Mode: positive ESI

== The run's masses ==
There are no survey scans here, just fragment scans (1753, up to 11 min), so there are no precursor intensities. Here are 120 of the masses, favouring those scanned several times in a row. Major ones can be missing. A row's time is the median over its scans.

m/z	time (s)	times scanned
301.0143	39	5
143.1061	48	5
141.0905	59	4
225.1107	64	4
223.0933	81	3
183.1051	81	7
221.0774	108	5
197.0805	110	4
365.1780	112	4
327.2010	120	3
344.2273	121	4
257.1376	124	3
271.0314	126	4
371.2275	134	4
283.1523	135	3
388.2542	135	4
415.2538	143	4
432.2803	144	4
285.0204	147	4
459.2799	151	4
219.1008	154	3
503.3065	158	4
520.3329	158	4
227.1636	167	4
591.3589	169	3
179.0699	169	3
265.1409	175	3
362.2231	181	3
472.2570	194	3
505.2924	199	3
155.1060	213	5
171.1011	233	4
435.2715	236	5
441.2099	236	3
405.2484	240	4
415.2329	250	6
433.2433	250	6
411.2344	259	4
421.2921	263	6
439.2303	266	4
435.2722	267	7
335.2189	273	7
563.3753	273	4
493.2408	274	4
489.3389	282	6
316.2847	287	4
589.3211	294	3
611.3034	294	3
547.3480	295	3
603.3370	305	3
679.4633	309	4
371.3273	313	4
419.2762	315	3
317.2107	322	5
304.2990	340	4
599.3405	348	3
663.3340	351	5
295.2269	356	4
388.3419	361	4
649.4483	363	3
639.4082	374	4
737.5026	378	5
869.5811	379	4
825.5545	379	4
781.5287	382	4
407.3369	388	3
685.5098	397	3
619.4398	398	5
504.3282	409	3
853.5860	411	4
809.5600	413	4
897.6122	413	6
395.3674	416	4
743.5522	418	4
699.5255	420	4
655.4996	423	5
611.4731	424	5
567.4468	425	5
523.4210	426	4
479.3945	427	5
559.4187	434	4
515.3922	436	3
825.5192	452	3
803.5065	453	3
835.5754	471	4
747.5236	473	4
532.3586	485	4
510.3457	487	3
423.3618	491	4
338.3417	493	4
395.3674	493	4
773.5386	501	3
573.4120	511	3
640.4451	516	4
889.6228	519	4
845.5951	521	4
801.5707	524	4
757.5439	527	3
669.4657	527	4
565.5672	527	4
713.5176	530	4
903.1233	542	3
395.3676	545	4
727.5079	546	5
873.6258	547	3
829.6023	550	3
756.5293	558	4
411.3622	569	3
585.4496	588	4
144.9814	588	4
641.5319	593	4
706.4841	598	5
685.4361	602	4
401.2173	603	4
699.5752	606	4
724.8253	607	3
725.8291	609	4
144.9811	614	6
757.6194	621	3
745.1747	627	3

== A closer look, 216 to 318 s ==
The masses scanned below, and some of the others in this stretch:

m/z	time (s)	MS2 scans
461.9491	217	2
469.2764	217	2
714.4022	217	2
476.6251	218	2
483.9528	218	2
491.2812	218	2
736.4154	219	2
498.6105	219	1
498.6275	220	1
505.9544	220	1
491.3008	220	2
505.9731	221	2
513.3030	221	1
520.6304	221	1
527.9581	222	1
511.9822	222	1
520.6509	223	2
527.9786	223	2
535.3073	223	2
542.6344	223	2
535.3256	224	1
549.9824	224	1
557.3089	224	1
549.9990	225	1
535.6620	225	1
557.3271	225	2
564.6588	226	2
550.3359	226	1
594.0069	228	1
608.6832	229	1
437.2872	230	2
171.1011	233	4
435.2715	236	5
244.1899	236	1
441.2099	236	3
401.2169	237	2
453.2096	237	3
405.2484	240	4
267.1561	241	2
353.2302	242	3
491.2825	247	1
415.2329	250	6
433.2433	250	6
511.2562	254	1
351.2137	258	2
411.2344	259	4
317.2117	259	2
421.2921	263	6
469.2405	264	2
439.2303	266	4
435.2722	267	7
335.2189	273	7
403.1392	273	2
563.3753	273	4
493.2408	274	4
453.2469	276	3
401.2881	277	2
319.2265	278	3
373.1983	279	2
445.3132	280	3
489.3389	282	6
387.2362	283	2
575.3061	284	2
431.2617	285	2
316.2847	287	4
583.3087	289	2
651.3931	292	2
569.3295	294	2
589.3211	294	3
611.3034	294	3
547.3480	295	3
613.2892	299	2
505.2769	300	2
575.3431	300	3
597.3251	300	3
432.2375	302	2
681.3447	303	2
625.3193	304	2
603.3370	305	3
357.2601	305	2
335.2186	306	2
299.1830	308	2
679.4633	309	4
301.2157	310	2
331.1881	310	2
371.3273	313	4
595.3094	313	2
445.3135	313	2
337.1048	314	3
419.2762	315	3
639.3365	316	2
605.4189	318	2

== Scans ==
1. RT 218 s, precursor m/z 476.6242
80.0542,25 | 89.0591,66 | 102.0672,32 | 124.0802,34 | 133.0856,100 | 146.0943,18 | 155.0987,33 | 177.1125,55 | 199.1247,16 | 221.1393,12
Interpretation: By mass alone: 133.0856 C6H13O3+, 89.0591 C4H9O2+. No confident formula. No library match.

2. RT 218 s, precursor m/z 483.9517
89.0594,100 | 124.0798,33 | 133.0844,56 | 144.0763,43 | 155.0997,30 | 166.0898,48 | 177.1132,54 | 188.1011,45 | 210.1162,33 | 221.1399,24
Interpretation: By mass alone: 144.0763 C5H10N3O2+, 89.0594 C4H9O2+. No confident formula. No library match.

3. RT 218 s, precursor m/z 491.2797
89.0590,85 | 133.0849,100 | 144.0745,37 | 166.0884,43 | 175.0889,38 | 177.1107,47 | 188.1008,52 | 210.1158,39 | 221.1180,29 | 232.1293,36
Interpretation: By mass alone: 89.0590 C4H9O2+. No confident formula. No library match.

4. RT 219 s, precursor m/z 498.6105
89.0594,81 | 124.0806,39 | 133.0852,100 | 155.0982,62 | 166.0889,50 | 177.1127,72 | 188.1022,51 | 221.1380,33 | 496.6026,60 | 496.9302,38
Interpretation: By mass alone: 89.0594 C4H9O2+. No confident formula. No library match.

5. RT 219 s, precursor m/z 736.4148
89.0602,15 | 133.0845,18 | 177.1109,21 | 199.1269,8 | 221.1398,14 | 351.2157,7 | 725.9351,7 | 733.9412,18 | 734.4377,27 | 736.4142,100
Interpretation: By mass alone: 89.0602 C4H9O2+. No confident formula. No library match.

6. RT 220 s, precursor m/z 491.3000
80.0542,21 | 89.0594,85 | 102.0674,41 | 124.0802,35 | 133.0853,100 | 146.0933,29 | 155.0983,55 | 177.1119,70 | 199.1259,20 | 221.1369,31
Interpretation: Tentative composition C28H43O7+. A better scan would help confirm this. Confidence 0.78.

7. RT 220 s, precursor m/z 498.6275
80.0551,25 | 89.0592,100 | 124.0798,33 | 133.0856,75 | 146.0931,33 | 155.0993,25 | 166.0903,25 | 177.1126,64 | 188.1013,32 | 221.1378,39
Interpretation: By mass alone: 133.0856 C6H13O3+, 89.0592 C4H9O2+. No confident formula. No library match.

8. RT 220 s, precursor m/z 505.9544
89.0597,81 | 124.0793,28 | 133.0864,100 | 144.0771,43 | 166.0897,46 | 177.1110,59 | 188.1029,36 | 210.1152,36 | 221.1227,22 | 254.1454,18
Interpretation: By mass alone: 89.0597 C4H9O2+. No confident formula. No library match.

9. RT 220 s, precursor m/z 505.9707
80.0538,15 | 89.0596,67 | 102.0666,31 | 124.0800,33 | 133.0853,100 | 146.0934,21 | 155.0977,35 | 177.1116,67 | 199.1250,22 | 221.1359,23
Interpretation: By mass alone: 89.0596 C4H9O2+. No confident formula. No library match.

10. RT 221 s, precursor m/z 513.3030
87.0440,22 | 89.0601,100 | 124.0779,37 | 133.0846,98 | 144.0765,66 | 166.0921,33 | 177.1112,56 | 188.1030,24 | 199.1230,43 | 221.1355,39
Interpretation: By mass alone: 144.0765 C5H10N3O2+, 89.0601 C4H9O2+, 87.0440 C4H7O2+. No confident formula. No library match.

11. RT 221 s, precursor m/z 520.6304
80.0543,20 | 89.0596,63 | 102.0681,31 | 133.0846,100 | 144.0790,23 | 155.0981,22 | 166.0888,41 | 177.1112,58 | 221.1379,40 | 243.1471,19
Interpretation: By mass alone: 89.0596 C4H9O2+. No confident formula. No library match.

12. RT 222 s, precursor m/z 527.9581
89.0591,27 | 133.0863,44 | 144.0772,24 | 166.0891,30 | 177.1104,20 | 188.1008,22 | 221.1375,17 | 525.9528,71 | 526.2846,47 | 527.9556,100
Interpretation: By mass alone: 133.0863 C6H13O3+, 89.0591 C4H9O2+. No confident formula. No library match.

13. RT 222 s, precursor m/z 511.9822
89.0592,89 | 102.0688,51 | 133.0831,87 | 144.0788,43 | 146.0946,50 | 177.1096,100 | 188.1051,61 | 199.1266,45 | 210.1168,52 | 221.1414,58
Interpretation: By mass alone: 89.0592 C4H9O2+. No confident formula. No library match.

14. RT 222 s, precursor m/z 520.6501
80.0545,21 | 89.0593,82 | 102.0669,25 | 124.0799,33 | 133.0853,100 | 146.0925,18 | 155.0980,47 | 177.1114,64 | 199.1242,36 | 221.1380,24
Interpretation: By mass alone: 89.0593 C4H9O2+. No confident formula. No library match.

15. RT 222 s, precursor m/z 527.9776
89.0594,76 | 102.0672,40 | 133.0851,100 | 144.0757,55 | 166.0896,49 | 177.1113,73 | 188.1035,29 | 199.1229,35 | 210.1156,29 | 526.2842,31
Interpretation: By mass alone: 144.0757 C5H10N3O2+, 89.0594 C4H9O2+. No confident formula. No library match.

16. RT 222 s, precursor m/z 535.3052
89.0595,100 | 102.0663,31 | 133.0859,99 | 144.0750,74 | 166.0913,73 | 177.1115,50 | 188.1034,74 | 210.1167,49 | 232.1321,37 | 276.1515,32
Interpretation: By mass alone: 133.0859 C6H13O3+, 89.0595 C4H9O2+. No confident formula. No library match.

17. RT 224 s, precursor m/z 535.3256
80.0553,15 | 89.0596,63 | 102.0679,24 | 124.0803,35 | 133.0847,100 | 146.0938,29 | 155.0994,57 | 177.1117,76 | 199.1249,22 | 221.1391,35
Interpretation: Tentative composition C30H47O8+. A better scan would help confirm this. Confidence 0.83.

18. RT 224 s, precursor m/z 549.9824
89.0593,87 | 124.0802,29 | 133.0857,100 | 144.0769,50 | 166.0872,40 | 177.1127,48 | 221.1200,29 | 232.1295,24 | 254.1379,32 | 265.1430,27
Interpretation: By mass alone: 133.0857 C6H13O3+, 89.0593 C4H9O2+. No confident formula. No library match.

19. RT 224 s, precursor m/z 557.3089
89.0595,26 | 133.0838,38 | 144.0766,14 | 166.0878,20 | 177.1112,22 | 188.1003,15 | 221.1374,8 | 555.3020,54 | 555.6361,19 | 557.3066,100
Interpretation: Tentative composition C30H46NaO8+. This ion alone may not settle the call.

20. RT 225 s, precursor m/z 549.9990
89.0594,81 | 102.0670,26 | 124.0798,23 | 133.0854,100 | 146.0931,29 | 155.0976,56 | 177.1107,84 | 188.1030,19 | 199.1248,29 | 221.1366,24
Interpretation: By mass alone: 133.0854 C6H13O3+, 89.0594 C4H9O2+. No confident formula. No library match.

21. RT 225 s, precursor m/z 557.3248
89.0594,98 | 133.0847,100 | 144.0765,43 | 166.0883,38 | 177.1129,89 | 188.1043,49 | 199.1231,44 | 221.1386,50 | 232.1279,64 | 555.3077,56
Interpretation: Tentative composition C28H49N2O7S+. This ion alone may not settle the call. Confidence 0.54.
Peak assignments:
- 232.1279: C15H20S+•
- 199.1231: C13H15N2+
- 166.0883: C6H16NO2S+

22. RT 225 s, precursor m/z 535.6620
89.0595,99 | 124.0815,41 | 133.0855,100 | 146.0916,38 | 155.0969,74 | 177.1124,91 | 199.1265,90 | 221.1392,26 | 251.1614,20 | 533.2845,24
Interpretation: By mass alone: 146.0916 C5H12N3O2+, 133.0855 C6H13O3+, 89.0595 C4H9O2+. No confident formula. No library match.

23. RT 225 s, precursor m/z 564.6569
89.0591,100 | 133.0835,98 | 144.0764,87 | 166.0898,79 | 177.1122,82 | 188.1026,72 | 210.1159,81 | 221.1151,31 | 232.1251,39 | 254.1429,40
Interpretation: By mass alone: 144.0764 C5H10N3O2+, 89.0591 C4H9O2+. No confident formula. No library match.

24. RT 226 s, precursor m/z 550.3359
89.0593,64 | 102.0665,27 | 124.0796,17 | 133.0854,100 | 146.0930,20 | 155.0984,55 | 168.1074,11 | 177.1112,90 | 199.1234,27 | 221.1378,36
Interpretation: By mass alone: 133.0854 C6H13O3+, 89.0593 C4H9O2+. No confident formula. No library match.

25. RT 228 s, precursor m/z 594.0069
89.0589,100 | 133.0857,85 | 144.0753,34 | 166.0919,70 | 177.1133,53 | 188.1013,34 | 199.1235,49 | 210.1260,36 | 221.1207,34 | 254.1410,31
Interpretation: By mass alone: 133.0857 C6H13O3+, 89.0589 C4H9O2+. No confident formula. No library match.

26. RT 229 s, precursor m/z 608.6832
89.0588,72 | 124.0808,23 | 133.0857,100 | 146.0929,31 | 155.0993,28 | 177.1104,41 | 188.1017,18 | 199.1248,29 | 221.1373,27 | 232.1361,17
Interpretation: By mass alone: 133.0857 C6H13O3+, 89.0588 C4H9O2+. No confident formula. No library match.

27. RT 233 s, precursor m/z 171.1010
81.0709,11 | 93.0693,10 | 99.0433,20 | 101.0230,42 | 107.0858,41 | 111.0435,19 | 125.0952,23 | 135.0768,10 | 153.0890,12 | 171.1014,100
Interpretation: C9H15O3+; most likely C9H14O3 as [M+H]+. No structure assigned. Confidence 0.93.
Peak assignments:
- 171.1014: C9H15O3+ (precursor)
- 125.0952: C8H13O+
- 111.0435: C6H7O2+
- 107.0858: C8H11+
- 101.0230: C4H5O3+
- 99.0433: C5H7O2+
- 93.0693: C7H9+

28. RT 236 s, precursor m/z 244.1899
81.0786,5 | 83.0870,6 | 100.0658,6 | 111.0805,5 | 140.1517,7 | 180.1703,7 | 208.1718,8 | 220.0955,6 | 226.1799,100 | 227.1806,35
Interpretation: C13H26NO3+; most likely C13H25NO3 as [M+H]+. No structure assigned. Confidence 0.71.
Peak assignments:
- 226.1799: C13H24NO2+
- 111.0805: C7H11O+
Possible structures for C13H25NO3 [M+H]+ (probability):
- N-Undecanoylglycine, CCCCCCCCCCC(=O)NCC(=O)O 0.15
- other 0.85

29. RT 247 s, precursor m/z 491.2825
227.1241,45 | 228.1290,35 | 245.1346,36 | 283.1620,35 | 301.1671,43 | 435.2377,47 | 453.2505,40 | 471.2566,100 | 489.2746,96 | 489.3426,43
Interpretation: No confident formula. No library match.

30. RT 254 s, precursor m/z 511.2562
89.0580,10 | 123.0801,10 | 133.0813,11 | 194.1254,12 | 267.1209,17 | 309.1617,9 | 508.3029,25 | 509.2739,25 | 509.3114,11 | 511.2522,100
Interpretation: By mass alone: 123.0801 C8H11O+. No confident formula. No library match.

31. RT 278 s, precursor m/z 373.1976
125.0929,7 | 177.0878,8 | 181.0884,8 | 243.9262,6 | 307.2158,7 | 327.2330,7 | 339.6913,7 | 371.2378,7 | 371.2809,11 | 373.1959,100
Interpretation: Tentative composition C20H30NaO5+. A better scan would help confirm this.

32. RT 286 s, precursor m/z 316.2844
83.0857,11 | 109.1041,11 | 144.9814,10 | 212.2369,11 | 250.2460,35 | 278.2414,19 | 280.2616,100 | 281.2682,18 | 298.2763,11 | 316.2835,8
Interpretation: Ion formula C18H38NO3+; adduct and structure open. Confidence 0.98.
Peak assignments:
- 280.2616: C18H34NO+
- 212.2369: C14H30N+
- 83.0857: C6H11+

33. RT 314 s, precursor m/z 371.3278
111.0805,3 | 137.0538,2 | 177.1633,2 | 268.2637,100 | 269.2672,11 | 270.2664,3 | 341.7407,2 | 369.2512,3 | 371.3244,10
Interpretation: Tentative composition C21H43N2O3+. Confidence 0.77.
Peak assignments:
- 371.3244: C21H43N2O3+ (precursor)
- 268.2637: C17H34NO+

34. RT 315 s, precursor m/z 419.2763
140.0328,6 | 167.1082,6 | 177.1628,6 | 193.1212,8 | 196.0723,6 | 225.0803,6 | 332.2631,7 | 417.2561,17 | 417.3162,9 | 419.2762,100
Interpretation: No confident formula. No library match.

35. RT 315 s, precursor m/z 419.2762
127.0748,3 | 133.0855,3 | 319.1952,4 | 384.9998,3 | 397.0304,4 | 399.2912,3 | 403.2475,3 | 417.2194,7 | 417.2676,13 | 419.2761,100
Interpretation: By mass alone: 133.0855 C6H13O3+, 127.0748 C7H11O2+. No confident formula. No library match.

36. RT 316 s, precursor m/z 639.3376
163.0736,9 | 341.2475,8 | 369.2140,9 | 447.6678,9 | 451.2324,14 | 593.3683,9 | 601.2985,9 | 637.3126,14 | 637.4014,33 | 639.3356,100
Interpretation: Tentative composition C31H52NaO12+. A better scan would help confirm this.

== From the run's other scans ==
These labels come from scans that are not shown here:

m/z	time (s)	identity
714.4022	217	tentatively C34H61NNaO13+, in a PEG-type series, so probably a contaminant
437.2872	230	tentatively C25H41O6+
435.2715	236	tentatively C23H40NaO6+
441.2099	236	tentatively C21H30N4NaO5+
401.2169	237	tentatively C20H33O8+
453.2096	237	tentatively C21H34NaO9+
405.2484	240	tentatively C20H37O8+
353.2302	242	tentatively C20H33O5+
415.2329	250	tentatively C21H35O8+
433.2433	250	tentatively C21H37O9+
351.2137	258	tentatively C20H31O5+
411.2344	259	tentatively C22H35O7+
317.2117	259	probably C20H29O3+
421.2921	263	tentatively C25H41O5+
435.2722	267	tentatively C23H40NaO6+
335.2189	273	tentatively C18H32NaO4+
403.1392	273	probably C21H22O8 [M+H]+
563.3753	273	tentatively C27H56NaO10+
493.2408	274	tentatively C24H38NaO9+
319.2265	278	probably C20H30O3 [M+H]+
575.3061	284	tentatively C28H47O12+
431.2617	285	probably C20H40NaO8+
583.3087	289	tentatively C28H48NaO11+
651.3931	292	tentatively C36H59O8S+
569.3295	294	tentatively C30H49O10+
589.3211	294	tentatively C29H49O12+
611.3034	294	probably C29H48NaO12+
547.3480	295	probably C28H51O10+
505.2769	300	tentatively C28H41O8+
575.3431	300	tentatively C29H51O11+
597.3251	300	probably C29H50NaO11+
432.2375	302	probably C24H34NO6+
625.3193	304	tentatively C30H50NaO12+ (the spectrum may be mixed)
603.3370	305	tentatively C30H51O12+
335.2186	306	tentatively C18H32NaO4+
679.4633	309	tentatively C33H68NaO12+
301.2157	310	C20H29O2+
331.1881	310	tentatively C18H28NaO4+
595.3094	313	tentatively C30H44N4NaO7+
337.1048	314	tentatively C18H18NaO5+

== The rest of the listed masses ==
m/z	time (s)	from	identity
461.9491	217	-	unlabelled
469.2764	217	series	likely a PEG-type polymer or detergent, in a series with steps of C2H4O
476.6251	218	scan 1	unlabelled
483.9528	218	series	likely a PEG-type polymer or detergent, in a series with steps of C2H4O
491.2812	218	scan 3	unlabelled
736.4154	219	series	likely a PEG-type polymer or detergent, in a series with steps of C2H4O
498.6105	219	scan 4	unlabelled
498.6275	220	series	likely a PEG-type polymer or detergent, in a series with steps of C2H4O
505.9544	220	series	likely a PEG-type polymer or detergent, in a series with steps of C2H4O
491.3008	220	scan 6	tentatively C28H43O7+
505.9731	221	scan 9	unlabelled
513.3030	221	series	likely a PEG-type polymer or detergent, in a series with steps of C2H4O
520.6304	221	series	likely a PEG-type polymer or detergent, in a series with steps of C2H4O
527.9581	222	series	likely a PEG-type polymer or detergent, in a series with steps of C2H4O
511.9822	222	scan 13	unlabelled
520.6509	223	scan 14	unlabelled
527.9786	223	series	likely a PEG-type polymer or detergent, in a series with steps of C2H4O
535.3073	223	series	likely a PEG-type polymer or detergent, in a series with steps of C2H4O
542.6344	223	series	likely a PEG-type polymer or detergent, in a series with steps of C2H4O
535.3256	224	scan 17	tentatively C30H47O8+
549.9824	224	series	likely a PEG-type polymer or detergent, in a series with steps of C2H4O
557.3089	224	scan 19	tentatively C30H46NaO8+, in a PEG-type series, so probably a contaminant
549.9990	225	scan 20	unlabelled
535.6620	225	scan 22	unlabelled
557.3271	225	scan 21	tentatively C28H49N2O7S+
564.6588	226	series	likely a PEG-type polymer or detergent, in a series with steps of C2H4O
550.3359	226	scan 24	unlabelled
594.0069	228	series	likely a PEG-type polymer or detergent, in a series with steps of C2H4O
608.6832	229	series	likely a PEG-type polymer or detergent, in a series with steps of C2H4O
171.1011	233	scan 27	probably C9H14O3 [M+H]+
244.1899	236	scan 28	probably C13H25NO3 [M+H]+
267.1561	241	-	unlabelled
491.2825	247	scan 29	unlabelled
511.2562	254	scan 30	unlabelled
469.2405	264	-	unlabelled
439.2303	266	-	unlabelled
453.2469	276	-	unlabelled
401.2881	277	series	likely a PEG-type polymer or detergent, in a series with steps of C2H4O
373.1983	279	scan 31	tentatively C20H30NaO5+
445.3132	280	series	likely a PEG-type polymer or detergent, in a series with steps of C2H4O
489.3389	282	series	likely a PEG-type polymer or detergent, in a series with steps of C2H4O
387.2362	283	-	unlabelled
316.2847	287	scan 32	C18H38NO3+
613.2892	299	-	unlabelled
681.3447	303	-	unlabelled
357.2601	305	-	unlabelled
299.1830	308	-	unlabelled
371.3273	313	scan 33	tentatively C21H43N2O3+
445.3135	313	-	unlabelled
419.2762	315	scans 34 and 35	unlabelled
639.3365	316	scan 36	tentatively C31H52NaO12+
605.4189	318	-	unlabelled